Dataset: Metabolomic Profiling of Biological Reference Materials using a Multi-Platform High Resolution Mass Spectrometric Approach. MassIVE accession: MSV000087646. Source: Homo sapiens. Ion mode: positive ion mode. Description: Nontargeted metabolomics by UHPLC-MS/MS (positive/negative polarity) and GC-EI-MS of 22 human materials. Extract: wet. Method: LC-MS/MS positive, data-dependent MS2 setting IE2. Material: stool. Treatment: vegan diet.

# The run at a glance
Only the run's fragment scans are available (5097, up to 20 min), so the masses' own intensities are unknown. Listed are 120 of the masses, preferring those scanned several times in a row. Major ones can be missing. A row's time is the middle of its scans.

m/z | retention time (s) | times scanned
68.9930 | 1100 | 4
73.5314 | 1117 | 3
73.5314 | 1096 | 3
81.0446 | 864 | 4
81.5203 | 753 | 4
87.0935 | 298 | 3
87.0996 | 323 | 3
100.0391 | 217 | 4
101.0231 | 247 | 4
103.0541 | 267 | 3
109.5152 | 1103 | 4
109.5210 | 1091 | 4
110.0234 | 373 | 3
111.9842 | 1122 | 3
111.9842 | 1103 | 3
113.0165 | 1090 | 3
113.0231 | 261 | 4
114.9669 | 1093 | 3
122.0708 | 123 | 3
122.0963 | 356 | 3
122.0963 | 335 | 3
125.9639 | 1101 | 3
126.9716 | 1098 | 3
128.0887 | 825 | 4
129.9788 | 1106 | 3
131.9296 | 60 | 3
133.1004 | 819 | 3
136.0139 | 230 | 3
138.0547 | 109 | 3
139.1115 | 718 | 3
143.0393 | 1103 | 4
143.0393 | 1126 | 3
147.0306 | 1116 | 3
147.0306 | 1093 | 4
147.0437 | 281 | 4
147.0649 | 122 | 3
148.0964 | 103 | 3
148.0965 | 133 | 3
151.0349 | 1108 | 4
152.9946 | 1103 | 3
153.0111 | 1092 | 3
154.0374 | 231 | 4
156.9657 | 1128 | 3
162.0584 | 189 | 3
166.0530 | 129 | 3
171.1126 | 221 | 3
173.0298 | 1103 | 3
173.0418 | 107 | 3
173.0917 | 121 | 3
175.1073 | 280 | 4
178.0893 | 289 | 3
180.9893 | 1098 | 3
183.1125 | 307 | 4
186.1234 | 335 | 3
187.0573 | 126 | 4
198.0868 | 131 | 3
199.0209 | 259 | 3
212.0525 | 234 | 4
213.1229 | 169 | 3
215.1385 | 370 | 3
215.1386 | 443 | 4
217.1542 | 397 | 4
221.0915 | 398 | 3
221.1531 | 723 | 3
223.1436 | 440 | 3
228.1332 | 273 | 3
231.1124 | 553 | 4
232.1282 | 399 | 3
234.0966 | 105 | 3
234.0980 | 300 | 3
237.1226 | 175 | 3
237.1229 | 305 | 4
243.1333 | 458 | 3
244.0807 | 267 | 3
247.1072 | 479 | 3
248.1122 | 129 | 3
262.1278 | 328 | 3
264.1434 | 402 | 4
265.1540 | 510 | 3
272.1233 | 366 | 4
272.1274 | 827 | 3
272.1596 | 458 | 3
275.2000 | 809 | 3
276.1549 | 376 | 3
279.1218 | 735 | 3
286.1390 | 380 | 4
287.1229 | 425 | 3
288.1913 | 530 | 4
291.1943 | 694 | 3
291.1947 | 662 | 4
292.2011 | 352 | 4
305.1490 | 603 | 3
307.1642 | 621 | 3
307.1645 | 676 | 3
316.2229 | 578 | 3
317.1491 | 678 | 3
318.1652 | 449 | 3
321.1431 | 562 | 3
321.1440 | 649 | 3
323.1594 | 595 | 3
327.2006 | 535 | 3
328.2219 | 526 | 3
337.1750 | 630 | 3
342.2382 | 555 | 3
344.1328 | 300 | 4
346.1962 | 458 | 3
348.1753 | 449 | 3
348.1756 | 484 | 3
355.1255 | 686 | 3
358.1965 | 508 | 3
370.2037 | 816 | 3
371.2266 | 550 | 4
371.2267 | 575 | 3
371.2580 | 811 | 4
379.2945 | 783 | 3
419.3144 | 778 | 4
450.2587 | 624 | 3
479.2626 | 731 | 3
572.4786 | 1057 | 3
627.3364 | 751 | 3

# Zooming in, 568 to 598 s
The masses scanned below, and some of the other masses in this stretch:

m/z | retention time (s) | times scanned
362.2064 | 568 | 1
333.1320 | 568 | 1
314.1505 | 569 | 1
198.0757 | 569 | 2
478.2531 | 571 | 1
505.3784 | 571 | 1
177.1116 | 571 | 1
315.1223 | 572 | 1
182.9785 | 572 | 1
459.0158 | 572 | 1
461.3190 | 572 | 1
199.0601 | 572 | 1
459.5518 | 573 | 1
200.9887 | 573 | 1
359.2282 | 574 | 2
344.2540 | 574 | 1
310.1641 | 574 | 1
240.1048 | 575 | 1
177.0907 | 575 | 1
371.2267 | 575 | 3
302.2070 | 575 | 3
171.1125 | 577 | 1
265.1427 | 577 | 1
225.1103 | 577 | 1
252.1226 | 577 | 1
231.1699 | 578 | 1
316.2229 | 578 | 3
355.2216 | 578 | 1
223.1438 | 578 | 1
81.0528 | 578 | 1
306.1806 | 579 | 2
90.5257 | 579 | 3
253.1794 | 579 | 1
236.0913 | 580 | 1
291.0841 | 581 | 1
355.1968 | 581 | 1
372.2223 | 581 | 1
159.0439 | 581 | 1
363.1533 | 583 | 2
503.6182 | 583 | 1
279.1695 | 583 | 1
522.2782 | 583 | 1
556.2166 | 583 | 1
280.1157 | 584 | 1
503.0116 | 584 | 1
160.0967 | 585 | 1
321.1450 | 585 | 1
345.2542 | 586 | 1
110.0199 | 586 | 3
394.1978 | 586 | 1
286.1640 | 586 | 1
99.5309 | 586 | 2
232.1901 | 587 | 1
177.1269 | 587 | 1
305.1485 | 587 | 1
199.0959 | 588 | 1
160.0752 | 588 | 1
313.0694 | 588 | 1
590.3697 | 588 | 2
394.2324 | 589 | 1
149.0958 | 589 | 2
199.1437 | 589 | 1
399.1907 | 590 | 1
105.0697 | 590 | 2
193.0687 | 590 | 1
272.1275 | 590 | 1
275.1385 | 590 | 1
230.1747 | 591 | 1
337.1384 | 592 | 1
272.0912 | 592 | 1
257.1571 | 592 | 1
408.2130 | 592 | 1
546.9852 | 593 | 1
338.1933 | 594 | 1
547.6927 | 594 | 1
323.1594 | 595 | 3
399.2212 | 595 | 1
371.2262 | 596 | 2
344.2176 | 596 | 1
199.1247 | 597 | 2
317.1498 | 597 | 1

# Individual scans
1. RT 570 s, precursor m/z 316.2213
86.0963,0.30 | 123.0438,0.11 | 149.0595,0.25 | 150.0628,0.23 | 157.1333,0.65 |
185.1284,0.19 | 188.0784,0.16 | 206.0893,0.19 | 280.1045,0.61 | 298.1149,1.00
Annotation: Ion C15H30N3O4+, likely [M+H]+ of C15H29N3O4; structure open.
Fragment ions: 185.1284 C9H17N2O2+ (C6H13NO2 lost); 157.1333 C8H17N2O+ (C7H13NO3 lost); 149.0595 C9H9O2+; 123.0438 C7H7O2+; 86.0963 C5H12N+

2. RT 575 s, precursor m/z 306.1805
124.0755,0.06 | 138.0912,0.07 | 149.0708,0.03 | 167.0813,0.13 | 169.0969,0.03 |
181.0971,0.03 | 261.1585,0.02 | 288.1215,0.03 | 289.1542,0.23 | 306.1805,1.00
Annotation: Composition C16H24N3O3+; not identified further.
Fragment ions: 306.1805 C16H24N3O3+ (precursor); 289.1542 C16H21N2O3+ (NH3 lost); 261.1585 C15H21N2O2+ (CH3NO lost); 181.0971 C9H13N2O2+ (C7H11NO lost); 169.0969 C8H13N2O2+ (C8H11NO lost); 167.0813 C8H11N2O2+ (C8H13NO lost); 149.0708 C8H9N2O+ (C8H15NO2 lost); 138.0912 C8H12NO+ (C8H12N2O2 lost); 124.0755 C7H10NO+ (C9H14N2O2 lost)

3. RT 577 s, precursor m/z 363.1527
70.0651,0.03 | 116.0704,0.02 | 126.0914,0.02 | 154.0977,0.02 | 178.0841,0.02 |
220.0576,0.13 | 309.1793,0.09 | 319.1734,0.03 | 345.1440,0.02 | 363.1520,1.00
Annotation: Tentative composition C16H24N2NaO6+. This ion alone may not settle the call.
Fragment ions: 363.1520 C16H24N2NaO6+ (precursor); 220.0576 C9H11NNaO4+ (C7H13NO2 lost); 178.0841 C8H13NNaO2+ (C8H11NO4 lost); 126.0914 C7H12NO+; 116.0704 C5H10NO2+; 70.0651 C4H8N+

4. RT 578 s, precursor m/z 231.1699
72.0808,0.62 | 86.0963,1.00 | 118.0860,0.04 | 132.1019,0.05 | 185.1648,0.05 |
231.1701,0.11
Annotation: Tentatively ValylIsoleucine, CCC(C)C(NC(=O)C(N)C(C)C)C(=O)O or a related isomer (C11H22N2O3, [M+H]+).
Fragment ions: 231.1701 C11H23N2O3+ (precursor); 185.1648 C10H21N2O+ (CH2O2 lost); 132.1019 C6H14NO2+ (C5H9NO lost); 118.0860 C5H12NO2+ (C6H11NO lost); 86.0963 C5H12N+ (C6H11NO3 lost); 72.0808 C4H10N+ (C7H13NO3 lost)

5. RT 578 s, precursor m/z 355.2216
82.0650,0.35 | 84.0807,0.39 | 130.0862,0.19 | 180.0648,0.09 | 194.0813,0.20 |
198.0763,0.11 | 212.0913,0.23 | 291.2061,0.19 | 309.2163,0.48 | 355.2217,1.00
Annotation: Ion C18H31N2O5+, likely [M+H]+ of C18H30N2O5; structure open.
Fragment ions: 355.2217 C18H31N2O5+ (precursor); 309.2163 C17H29N2O3+ (CH2O2 lost); 291.2061 C17H27N2O2+ (CH2O2 + H2O lost); 212.0913 C10H14NO4+ (C8H17NO lost); 198.0763 C9H12NO4+ (C9H19NO lost); 194.0813 C10H12NO3+ (C8H19NO2 lost); 180.0648 C9H10NO3+ (C9H21NO2 lost); 130.0862 C6H12NO2+; 84.0807 C5H10N+; 82.0650 C5H8N+

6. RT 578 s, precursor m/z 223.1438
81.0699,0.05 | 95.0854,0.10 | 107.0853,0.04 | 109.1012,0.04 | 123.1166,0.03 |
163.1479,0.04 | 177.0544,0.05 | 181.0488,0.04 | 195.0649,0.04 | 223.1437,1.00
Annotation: Tentative composition C12H19N2O2+.
Fragment ions: 223.1437 C12H19N2O2+ (precursor); 123.1166 C9H15+ (C3H4N2O2 lost); 109.1012 C8H13+ (C4H6N2O2 lost); 107.0853 C8H11+ (C4H8N2O2 lost); 95.0854 C7H11+ (C5H8N2O2 lost); 81.0699 C6H9+ (C6H10N2O2 lost)

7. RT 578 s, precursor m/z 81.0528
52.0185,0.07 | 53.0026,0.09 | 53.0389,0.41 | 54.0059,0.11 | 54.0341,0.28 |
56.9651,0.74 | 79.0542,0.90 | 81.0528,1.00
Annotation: No formula scored well. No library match.

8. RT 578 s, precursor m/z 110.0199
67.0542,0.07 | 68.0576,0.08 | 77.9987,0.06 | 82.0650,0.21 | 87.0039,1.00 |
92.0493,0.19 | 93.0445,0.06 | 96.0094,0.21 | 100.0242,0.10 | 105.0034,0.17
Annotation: Likely inorganic or metal-containing ion. A better scan would help confirm this.

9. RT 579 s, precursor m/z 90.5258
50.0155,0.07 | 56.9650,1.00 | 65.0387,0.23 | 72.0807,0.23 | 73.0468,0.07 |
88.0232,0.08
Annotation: No formula scored well. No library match.

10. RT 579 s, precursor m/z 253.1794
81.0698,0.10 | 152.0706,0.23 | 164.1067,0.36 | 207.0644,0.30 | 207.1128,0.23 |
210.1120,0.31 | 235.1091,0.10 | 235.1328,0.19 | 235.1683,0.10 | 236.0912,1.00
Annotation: Tentative composition C15H25O3+. Much of the strong signal is not assigned to this ion.

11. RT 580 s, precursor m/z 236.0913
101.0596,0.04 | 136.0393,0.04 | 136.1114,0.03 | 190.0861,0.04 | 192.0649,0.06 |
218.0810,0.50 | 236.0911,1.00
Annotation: Composition C12H14NO4+; not identified further.
Fragment ions: 236.0911 C12H14NO4+ (precursor); 218.0810 C12H12NO3+ (H2O lost); 192.0649 C10H10NO3+ (C2H4O lost); 190.0861 C11H12NO2+ (CH2O2 lost); 136.1114 C9H14N+ (C3O4 lost); 136.0393 C7H6NO2+ (C5H8O2 lost); 101.0596 C5H9O2+ (C7H5NO2 lost)

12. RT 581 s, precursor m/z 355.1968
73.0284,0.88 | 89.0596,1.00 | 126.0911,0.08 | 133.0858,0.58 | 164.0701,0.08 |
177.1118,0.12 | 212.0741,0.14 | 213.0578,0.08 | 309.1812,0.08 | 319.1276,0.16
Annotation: Ion C15H31O9+, likely [M+H]+ of C15H30O9; structure open.
Ranked candidates for C15H30O9 [M+H]+: O=COCCOCCOCCOCCOCCOCCOCCO (in silico) (0.22); something else (0.78)
Fragment ions: 177.1118 C8H17O4+ (C7H14O5 lost); 133.0858 C6H13O3+; 89.0596 C4H9O2+; 73.0284 C3H5O2+

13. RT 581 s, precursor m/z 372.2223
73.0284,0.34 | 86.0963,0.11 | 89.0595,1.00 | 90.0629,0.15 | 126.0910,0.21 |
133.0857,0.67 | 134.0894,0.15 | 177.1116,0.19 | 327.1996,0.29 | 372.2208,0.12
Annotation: Comes out with scan 12, and together they fit one molecule, C15H30O9, as [M+H]+ there and [M+NH4]+ here. The ion is then C15H34NO9+.
Fragment ions: 372.2208 C15H34NO9+ (precursor); 177.1116 C8H17O4+ (C7H17NO5 lost); 133.0857 C6H13O3+; 89.0595 C4H9O2+; 73.0284 C3H5O2+

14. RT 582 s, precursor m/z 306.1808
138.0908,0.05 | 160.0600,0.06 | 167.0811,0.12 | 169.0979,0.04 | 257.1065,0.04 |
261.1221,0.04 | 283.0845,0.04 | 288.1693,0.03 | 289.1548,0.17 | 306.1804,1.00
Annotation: Tentative composition C16H24N3O3+.
Fragment ions: 306.1804 C16H24N3O3+ (precursor); 289.1548 C16H21N2O3+ (NH3 lost); 288.1693 C16H22N3O2+ (H2O lost); 261.1221 C14H17N2O3+ (C2H7N lost); 167.0811 C8H11N2O2+ (C8H13NO lost); 138.0908 C8H12NO+ (C8H12N2O2 lost)

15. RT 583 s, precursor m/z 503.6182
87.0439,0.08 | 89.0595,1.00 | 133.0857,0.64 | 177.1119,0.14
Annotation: Small ions: 133.0857 C6H13O3+, 89.0595 C4H9O2+, 87.0439 C4H7O2+. Possible markers: 133.0857 (polyethylene glycol unit), 89.0595 (polyethylene glycol unit). No formula scored well. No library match.

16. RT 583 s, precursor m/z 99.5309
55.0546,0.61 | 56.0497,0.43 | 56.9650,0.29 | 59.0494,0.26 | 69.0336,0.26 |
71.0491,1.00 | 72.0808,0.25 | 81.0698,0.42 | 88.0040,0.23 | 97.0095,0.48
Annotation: No formula scored well. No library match.

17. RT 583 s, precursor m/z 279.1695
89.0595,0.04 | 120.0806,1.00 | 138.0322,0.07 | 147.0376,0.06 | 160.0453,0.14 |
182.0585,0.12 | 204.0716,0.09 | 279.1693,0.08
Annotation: Ion C15H23N2O3+, likely [M+H]+ of C15H22N2O3; structure open. Class: Carboxylic acids and derivatives.
Ranked candidates for C15H22N2O3 [M+H]+: H-Phe-Leu-OH, CC(C)CC(NC(=O)C(N)Cc1ccccc1)C(=O)O (0.18); Phenylalanylisoleucine, CCC(C)C(NC(=O)C(N)Cc1ccccc1)C(=O)O (0.08); something else (0.74)
Fragment ions: 279.1693 C15H23N2O3+ (precursor); 120.0806 C8H10N+ (C7H13NO3 lost)

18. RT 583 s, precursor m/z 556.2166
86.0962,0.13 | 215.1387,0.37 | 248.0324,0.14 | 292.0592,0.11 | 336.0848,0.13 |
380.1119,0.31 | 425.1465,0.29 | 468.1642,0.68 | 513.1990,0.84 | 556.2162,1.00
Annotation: Small ions: 86.0962 C5H12N+. Possible markers: 86.0962 (leucine or isoleucine immonium). No formula scored well. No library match.

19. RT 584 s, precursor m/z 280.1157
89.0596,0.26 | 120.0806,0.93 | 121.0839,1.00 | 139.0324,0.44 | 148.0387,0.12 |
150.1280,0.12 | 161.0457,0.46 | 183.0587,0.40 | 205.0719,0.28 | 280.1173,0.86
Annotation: Small ions: 150.1280 C10H16N+, 120.0806 C8H10N+, 89.0596 C4H9O2+. Possible markers: 120.0806 (phenylalanine immonium), 89.0596 (polyethylene glycol unit). No formula scored well. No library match.

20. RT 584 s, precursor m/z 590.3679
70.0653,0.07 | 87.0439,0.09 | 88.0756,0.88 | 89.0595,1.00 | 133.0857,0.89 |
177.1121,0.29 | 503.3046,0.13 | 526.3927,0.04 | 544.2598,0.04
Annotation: Formula candidates: C33H52NO8+, score 0.81. If C33H52NO8+: assigned ions: 88.0756 C4H10NO+, 87.0439 C4H7O2+, 70.0653 C4H8N+. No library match.

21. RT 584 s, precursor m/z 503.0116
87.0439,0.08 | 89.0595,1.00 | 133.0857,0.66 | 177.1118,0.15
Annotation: Small ions: 133.0857 C6H13O3+, 89.0595 C4H9O2+, 87.0439 C4H7O2+. Possible markers: 133.0857 (polyethylene glycol unit), 89.0595 (polyethylene glycol unit). No formula scored well. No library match.

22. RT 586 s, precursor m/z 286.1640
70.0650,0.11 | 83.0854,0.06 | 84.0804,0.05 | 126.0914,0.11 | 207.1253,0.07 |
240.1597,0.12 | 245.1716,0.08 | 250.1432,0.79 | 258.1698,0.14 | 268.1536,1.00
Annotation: Composition C14H24NO5+; not identified further.
Fragment ions: 268.1536 C14H22NO4+ (H2O lost); 258.1698 C13H24NO4+ (CO lost); 250.1432 C14H20NO3+ (2 H2O lost); 240.1597 C13H22NO3+ (CH2O2 lost); 126.0914 C7H12NO+ (C7H12O4 lost); 84.0804 C5H10N+; 83.0854 C6H11+; 70.0650 C4H8N+

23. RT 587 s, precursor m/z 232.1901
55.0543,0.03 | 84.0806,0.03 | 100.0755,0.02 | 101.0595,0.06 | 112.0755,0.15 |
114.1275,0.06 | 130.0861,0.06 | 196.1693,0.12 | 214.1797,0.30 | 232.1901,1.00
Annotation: Ion C12H26NO3+, likely [M+H]+ of C12H25NO3; structure open.
Fragment ions: 232.1901 C12H26NO3+ (precursor); 214.1797 C12H24NO2+ (H2O lost); 196.1693 C12H22NO+ (2 H2O lost); 130.0861 C6H12NO2+ (C6H14O lost); 114.1275 C7H16N+ (C5H10O3 lost); 112.0755 C6H10NO+; 101.0595 C5H9O2+ (C7H17NO lost); 100.0755 C5H10NO+ (C7H16O2 lost); 84.0806 C5H10N+ (C7H16O3 lost); 55.0543 C4H7+ (C8H19NO3 lost)

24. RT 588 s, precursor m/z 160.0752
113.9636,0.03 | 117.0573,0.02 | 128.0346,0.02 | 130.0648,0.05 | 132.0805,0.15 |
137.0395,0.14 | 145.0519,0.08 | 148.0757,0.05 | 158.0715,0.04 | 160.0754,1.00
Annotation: Ion C10H10NO+, likely [M+H]+ of C10H9NO; structure open.
Ranked candidates: 1-methyl-2-quinolinone, Cn1c(=O)ccc2ccccc21 as [M+H]+ (0.38); Echinopsine, C[n+]1ccc(O)c2ccccc21 as [M]+ (0.06); 1-methylquinolin-1-ium-5-ol, C[n+]1cccc2c(O)cccc21 as [M]+ (0.04); something else (0.52)
Fragment ions: 160.0754 C10H10NO+ (precursor); 145.0519 C9H7NO+•; 132.0805 C9H10N+ (CO lost); 130.0648 C9H8N+ (CH2O lost); 117.0573 C8H7N+•

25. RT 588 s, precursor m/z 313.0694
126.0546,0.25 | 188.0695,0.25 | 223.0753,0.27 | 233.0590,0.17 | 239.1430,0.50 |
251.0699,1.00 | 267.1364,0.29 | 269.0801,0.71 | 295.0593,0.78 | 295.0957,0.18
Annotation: Ion C17H13O6+, likely [M+H]+ of C17H12O6; structure open.
Ranked candidates for C17H12O6 [M+H]+: O=C(O)c1cc(-c2ccc(O)c(O)c2)c2cc(O)c(O)cc2c1 (0.20); something else (0.80)
Fragment ions: 295.0593 C17H11O5+ (H2O lost); 269.0801 C16H13O4+ (CO2 lost); 251.0699 C16H11O3+ (CH2O3 lost); 233.0590 C16H9O2+ (CH4O4 lost); 223.0753 C15H11O2+ (C2H2O4 lost)

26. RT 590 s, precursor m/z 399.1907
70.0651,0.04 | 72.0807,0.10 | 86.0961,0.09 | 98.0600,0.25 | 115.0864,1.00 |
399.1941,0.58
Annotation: Formula candidates: C22H27N2O5+, score 0.86. Top candidate: [M+H]+ of C22H26N2O5. If C22H27N2O5+: peaks explained: 115.0864 C5H11N2O+, 98.0600 C5H8NO+, 86.0961 C5H12N+, 72.0807 C4H10N+, 70.0651 C4H8N+. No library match.

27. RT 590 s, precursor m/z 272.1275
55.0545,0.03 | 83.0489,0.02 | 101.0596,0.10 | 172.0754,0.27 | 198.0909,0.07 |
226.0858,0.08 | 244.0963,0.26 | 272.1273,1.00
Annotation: Composition C16H18NO3+; not identified further.
Fragment ions: 272.1273 C16H18NO3+ (precursor); 244.0963 C14H14NO3+ (C2H4 lost); 226.0858 C14H12NO2+ (C2H6O lost); 198.0909 C13H12NO+ (C3H6O2 lost); 172.0754 C11H10NO+ (C5H8O2 lost); 101.0596 C5H9O2+ (C11H9NO lost); 83.0489 C5H7O+ (C11H11NO2 lost); 55.0545 C4H7+

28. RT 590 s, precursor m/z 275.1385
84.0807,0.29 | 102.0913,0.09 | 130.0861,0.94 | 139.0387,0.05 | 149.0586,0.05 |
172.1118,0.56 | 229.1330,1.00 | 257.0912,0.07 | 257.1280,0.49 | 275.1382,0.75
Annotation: Ion C15H19N2O3+, likely [M+H]+ of C15H18N2O3; structure open.
Ranked candidates for C15H18N2O3 [M+H]+: CC(C)C(NCC(=O)c1c[nH]c2ccccc12)C(=O)O (in silico) (0.12); something else (0.88)
Fragment ions: 275.1382 C15H19N2O3+ (precursor); 257.1280 C15H17N2O2+ (H2O lost); 229.1330 C14H17N2O+ (CH2O2 lost); 172.1118 C12H14N+ (C3H5NO3 lost); 149.0586 C9H9O2+ (C6H10N2O lost); 139.0387 C7H7O3+ (C8H12N2 lost); 130.0861 C6H12NO2+ (C9H7NO lost); 102.0913 C5H12NO+ (C10H7NO2 lost); 84.0807 C5H10N+ (C10H9NO3 lost)

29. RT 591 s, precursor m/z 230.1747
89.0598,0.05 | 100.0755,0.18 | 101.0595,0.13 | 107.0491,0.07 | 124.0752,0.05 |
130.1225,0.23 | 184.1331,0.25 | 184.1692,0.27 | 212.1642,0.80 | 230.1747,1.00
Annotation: Ion C12H24NO3+, likely [M+H]+ of C12H23NO3; structure open.
Ranked candidates for C12H23NO3 [M+H]+: 6-(hexylamino)-6-oxohexanoic acid, CCCCCCNC(=O)CCCCC(=O)O (0.18); 2-(2,3-dimethylpentanoylamino)-3-methylbutanoic acid, CCC(C)C(C)C(=O)NC(C(=O)O)C(C)C (0.04); 2-(heptanoylamino)pentanoic acid, CCCCCCC(=O)NC(CCC)C(=O)O (0.04); something else (0.74)
Fragment ions: 230.1747 C12H24NO3+ (precursor); 212.1642 C12H22NO2+ (H2O lost); 184.1692 C11H22NO+ (CH2O2 lost); 184.1331 C10H18NO2+ (C2H6O lost); 130.1225 C7H16NO+ (C5H8O2 lost); 124.0752 C7H10NO+; 107.0491 C7H7O+; 101.0595 C5H9O2+ (C7H15NO lost); 100.0755 C5H10NO+ (C7H14O2 lost)

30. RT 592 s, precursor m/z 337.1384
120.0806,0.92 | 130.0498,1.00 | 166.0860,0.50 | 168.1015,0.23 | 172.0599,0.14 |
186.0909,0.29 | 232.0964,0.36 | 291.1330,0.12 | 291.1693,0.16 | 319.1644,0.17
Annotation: Ion C16H21N2O6+, likely [M+H]+ of C16H20N2O6; structure open. Class: Carboxylic acids and derivatives.
Ranked candidates for C16H20N2O6 [M+H]+: CC(=O)NC(CCC(=O)NC(Cc1ccccc1)C(=O)O)C(=O)O (in silico) (0.19); something else (0.81)
Fragment ions: 291.1330 C15H19N2O4+ (CH2O2 lost); 232.0964 C13H14NO3+ (C3H7NO3 lost); 186.0909 C12H12NO+ (C4H9NO5 lost); 172.0599 C7H10NO4+ (C9H11NO2 lost); 168.1015 C9H14NO2+ (C7H7NO4 lost); 166.0860 C9H12NO2+ (C7H9NO4 lost); 130.0498 C5H8NO3+; 120.0806 C8H10N+

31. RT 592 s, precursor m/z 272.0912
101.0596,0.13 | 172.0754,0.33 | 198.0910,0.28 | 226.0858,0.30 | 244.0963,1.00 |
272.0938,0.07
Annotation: Composition C15H14NO4+; not identified further. Class: Carboxylic acids and derivatives.
Ranked candidates for C15H13NO4 [M+H]+: O=Cc1ccc2n1C(Cc1ccc(O)cc1)C(=O)OC2 (0.12); something else (0.88)
Fragment ions: 272.0938 C15H14NO4+ (precursor); 244.0963 C14H14NO3+ (CO lost); 226.0858 C14H12NO2+ (CH2O2 lost); 198.0910 C13H12NO+ (C2H2O3 lost); 172.0754 C11H10NO+ (C4H4O3 lost); 101.0596 C5H9O2+ (C10H5NO2 lost)

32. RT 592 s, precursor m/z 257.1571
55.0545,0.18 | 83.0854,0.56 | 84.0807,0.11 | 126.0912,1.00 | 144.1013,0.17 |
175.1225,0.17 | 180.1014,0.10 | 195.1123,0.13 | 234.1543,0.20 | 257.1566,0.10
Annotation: Small ions: 144.1013 C7H14NO2+, 84.0807 C5H10N+, 83.0854 C6H11+, 55.0545 C4H7+. No formula scored well. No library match.

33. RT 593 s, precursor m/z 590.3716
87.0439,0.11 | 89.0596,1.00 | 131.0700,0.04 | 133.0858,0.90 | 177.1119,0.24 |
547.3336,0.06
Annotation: Ion C26H56NO13+, likely [M+NH4]+ of C26H52O13; structure open.
Ranked candidates: CC(C)(C)OC(=O)COCCOCCOCCOCCOCCOCCOCCOCCOCCOCCO as [M+NH4]+ (0.19); NCCOCCOCCOCCOCCOCCOCCOCCOCCOCCOCCOCCOCCO as [M+H]+ (0.07); CCOCCOCCOCCOCCOCCOCCOCCOCCOCCOCCOCCC(=O)OC as [M+NH4]+ (0.05); OCCOCCOCCOCCOCCOCCNCCOCCOCCOCCOCCOCCOCCO as [M+H]+ (0.04); C1COCCOCCOCCOCCOCCOCCOCCOCCOCCOCCOCCOCCO1 as [M+NH4]+ (0.04); something else (0.61)
Fragment ions: 547.3336 C24H51O13+ (C2H5N lost); 177.1119 C8H17O4+; 133.0858 C6H13O3+; 131.0700 C6H11O3+; 89.0596 C4H9O2+; 87.0439 C4H7O2+

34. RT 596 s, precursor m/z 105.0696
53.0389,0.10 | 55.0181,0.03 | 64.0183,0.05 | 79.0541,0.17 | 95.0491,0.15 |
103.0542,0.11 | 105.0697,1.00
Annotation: Composition C8H9+; not identified further. May be an in-source fragment.

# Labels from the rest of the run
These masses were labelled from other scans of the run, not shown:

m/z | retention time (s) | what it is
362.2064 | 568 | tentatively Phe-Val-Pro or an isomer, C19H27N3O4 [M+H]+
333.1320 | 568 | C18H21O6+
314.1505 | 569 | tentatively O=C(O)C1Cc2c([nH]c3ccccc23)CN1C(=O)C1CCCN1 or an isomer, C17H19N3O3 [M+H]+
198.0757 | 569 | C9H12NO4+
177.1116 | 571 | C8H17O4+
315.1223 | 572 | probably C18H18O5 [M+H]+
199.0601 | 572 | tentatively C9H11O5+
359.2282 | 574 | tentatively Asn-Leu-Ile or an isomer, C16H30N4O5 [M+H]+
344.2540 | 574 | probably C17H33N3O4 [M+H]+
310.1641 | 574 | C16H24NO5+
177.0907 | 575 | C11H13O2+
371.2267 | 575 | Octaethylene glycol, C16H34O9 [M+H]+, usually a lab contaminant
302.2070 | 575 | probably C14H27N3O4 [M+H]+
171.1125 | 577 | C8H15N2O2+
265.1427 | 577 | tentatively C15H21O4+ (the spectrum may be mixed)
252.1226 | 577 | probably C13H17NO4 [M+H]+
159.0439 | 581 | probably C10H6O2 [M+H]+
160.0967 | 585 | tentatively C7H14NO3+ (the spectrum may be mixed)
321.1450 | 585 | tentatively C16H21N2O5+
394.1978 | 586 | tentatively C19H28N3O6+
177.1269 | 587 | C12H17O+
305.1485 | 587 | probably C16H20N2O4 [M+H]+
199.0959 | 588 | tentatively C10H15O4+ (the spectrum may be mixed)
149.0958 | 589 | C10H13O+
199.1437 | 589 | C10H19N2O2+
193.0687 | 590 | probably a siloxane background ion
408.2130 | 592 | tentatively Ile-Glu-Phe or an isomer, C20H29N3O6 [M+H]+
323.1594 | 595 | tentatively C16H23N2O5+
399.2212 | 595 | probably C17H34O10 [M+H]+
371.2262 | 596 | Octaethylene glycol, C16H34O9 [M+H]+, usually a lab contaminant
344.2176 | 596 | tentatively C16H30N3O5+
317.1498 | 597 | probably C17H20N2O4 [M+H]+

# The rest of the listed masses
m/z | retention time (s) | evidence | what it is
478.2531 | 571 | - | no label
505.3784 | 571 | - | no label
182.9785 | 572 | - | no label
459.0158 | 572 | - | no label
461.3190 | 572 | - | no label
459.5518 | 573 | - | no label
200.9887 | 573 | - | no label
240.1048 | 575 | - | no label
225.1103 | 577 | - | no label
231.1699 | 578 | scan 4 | tentatively ValylIsoleucine or an isomer, C11H22N2O3 [M+H]+
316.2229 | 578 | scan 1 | probably C15H29N3O4 [M+H]+
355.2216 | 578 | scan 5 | probably C18H30N2O5 [M+H]+
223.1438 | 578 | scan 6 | tentatively C12H19N2O2+
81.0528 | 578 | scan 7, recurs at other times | no label (perhaps background, or a peak's tail)
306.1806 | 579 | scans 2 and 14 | C16H24N3O3+
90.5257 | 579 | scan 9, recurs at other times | no label (perhaps background, or a peak's tail)
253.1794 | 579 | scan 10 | tentatively C15H25O3+ (the spectrum may be mixed)
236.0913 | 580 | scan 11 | C12H14NO4+
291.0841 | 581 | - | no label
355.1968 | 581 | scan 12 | probably C15H30O9 [M+H]+
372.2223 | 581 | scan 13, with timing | probably [M+NH4]+ of the molecule that gives 355.1968 (C15H30O9)
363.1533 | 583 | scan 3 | tentatively C16H24N2NaO6+
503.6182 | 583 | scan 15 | no label
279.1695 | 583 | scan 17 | probably C15H22N2O3 [M+H]+
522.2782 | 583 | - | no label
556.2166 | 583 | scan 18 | no label
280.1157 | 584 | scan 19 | no label
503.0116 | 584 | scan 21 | no label
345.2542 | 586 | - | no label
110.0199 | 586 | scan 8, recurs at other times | probably an inorganic or metal-containing ion (perhaps background, or a peak's tail)
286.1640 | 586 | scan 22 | C14H24NO5+
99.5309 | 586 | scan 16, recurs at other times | no label (perhaps background, or a peak's tail)
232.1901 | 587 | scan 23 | probably C12H25NO3 [M+H]+
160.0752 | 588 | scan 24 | probably C10H9NO [M+H]+
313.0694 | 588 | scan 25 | probably C17H12O6 [M+H]+
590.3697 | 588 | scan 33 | probably C26H52O13 [M+NH4]+
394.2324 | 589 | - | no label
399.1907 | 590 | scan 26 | no label
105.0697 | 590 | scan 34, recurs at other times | probably C8H9+ (perhaps background, or a peak's tail)
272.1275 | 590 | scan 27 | C16H18NO3+
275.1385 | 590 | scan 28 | probably C15H18N2O3 [M+H]+
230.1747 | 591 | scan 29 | probably C12H23NO3 [M+H]+
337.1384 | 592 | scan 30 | probably C16H20N2O6 [M+H]+
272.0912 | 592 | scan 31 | C15H14NO4+
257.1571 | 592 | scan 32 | no label
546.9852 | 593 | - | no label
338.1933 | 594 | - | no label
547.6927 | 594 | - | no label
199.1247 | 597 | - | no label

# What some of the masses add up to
- At 581 s, 2 masses probably come from one molecule, C15H30O9: 355.1968 [M+H]+ and 372.2223 [M+NH4]+.